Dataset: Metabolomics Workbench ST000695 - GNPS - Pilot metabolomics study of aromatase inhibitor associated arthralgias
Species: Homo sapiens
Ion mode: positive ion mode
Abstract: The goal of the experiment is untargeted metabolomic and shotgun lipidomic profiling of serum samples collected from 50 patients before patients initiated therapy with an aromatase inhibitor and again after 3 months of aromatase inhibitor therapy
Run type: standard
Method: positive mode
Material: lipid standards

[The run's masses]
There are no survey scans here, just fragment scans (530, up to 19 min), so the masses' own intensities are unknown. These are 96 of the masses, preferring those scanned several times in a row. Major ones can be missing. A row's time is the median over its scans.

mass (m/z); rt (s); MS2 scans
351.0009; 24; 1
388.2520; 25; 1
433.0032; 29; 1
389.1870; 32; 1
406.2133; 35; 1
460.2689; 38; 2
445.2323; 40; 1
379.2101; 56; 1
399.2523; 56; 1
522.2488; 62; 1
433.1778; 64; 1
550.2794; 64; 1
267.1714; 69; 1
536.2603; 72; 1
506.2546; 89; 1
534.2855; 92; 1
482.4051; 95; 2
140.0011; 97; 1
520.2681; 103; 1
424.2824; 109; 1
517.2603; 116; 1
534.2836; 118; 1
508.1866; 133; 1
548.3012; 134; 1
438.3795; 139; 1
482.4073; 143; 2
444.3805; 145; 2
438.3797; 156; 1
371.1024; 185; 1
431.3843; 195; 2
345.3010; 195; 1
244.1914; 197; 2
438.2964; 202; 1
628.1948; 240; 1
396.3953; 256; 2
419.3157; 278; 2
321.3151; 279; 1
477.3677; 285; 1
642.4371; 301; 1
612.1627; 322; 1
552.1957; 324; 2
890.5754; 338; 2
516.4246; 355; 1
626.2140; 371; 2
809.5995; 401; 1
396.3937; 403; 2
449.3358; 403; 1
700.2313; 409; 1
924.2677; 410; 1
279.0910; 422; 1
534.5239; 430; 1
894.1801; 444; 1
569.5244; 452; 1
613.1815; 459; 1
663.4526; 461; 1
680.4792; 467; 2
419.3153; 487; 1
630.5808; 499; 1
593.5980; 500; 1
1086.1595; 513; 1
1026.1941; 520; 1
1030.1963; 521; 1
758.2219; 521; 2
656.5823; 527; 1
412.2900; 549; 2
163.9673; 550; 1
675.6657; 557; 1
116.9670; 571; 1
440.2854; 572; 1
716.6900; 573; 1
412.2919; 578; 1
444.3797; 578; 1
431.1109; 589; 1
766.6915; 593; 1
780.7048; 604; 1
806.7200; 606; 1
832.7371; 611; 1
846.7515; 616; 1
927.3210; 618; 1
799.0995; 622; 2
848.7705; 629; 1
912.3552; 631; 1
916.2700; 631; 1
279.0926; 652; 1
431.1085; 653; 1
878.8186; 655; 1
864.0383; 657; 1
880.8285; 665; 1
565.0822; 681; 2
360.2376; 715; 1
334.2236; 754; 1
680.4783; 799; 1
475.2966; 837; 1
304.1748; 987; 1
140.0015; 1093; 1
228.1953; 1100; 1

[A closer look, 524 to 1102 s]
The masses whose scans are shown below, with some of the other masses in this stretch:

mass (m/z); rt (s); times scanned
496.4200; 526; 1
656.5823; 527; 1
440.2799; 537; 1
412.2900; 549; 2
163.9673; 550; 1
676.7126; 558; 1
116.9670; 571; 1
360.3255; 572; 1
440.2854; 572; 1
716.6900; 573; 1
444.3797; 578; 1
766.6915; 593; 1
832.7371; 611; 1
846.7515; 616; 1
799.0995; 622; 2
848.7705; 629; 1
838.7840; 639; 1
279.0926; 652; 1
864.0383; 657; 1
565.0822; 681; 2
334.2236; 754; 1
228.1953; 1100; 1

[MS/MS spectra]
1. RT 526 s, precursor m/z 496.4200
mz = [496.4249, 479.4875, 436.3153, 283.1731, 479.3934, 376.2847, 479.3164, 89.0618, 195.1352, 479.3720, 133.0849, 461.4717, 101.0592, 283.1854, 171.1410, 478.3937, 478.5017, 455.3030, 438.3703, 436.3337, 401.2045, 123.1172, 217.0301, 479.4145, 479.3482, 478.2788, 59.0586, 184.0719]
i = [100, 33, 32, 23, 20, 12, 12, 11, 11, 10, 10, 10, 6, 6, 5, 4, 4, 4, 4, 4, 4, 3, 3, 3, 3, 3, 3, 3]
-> Best ion formula, uncertain: C26H58NO7+.

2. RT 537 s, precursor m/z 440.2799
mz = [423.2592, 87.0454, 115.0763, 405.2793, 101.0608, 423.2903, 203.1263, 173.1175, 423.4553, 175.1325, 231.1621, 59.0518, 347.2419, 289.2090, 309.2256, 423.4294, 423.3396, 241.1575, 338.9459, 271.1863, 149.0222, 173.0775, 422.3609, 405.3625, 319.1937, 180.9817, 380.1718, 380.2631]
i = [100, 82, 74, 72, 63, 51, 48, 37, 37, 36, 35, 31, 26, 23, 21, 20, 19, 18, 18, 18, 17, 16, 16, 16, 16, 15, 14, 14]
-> Small ions: 115.0763 C6H11O2+, 101.0608 C5H9O2+. Formula: undetermined. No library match.

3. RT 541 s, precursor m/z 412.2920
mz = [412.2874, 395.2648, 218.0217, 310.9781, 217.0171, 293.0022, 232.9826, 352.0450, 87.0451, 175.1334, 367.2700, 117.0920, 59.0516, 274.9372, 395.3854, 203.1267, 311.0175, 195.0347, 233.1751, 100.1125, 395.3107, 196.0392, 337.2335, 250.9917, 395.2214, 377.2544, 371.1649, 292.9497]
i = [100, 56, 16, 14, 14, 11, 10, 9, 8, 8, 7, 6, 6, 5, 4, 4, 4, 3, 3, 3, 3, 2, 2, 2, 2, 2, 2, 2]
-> Mass differences fit NH3 to 395.2648, CH3NO to 367.2700. Small ions: 117.0920 C6H13O2+, 100.1125 C6H14N+, 87.0451 C4H7O2+. Formula: undetermined. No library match.

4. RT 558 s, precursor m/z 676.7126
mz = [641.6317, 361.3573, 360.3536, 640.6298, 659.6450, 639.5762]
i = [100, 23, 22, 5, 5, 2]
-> Reads as inorganic or metal-containing ion. Confidence 0.80.

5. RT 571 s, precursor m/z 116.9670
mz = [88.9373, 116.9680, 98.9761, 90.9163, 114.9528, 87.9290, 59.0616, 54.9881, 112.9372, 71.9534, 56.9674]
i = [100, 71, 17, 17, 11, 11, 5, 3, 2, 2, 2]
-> Reads as inorganic or metal-containing ion. Confidence 0.80.

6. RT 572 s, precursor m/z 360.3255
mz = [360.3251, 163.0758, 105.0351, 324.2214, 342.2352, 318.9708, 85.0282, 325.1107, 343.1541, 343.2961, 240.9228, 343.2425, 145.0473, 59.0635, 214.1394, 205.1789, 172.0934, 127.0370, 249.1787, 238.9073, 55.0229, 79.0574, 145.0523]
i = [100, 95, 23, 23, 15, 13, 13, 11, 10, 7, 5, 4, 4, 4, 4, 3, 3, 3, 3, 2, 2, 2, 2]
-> Best ion formula, uncertain: C22H43NNaO+. This ion alone may not settle the call. Some main peaks are unassigned, so the spectrum may be mixed.

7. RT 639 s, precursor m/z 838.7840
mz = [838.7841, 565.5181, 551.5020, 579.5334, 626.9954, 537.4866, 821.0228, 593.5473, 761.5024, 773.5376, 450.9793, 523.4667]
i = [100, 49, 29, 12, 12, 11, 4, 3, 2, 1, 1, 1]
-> triacylglycerol; TG 49:0; C52H100O6; [M+NH4]+. Only the total of carbons and double bonds is known.
Peak formulas, by exact mass:
m/z 838.7841 C52H104NO6+ (precursor)
m/z 593.5473 C38H73O4+
m/z 579.5334 C37H71O4+
m/z 565.5181 C36H69O4+
m/z 551.5020 C35H67O4+
m/z 537.4866 C34H65O4+

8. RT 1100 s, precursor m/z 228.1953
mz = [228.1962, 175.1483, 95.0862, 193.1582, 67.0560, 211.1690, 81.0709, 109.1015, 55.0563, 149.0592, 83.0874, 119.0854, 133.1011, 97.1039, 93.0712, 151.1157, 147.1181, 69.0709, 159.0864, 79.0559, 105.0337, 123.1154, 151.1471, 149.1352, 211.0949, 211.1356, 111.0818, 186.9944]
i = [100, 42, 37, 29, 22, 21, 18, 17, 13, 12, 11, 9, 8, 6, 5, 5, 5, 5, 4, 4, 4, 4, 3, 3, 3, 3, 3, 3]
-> Ion formula C13H26NO2+; adduct and structure open. Confidence 1.00. Class: Fatty Acyls.
Peak formulas, by exact mass:
m/z 228.1962 C13H26NO2+ (precursor)
m/z 211.1690 C13H23O2+ (NH3 lost)
m/z 193.1582 C13H21O+ (H2O + NH3 lost)
m/z 175.1483 C13H19+ (2 H2O + NH3 lost)
m/z 133.1011 C10H13+
m/z 119.0854 C9H11+
m/z 109.1015 C8H13+ (C5H13NO2 lost)
m/z 95.0862 C7H11+ (C6H15NO2 lost)
m/z 81.0709 C6H9+ (C7H17NO2 lost)
m/z 69.0709 C5H9+ (C8H17NO2 lost)

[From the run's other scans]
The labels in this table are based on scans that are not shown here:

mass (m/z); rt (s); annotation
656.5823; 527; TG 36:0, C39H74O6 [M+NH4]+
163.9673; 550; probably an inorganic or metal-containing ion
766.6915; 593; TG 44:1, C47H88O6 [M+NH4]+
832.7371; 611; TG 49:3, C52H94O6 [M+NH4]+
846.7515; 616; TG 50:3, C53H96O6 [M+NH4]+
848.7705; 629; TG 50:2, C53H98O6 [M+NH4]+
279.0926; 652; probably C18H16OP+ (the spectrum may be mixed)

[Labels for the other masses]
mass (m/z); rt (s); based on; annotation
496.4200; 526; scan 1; tentatively C26H58NO7+
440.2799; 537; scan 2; unassigned
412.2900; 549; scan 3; unassigned
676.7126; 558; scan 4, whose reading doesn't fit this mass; unassigned
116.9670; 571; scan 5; probably an inorganic or metal-containing ion
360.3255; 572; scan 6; tentatively C22H43NNaO+ (the spectrum may be mixed)
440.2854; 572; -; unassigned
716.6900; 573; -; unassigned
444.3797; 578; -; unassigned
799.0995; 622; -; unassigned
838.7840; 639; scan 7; TG 49:0, C52H100O6 [M+NH4]+
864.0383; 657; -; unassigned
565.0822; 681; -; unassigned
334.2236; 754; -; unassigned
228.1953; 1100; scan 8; C13H26NO2+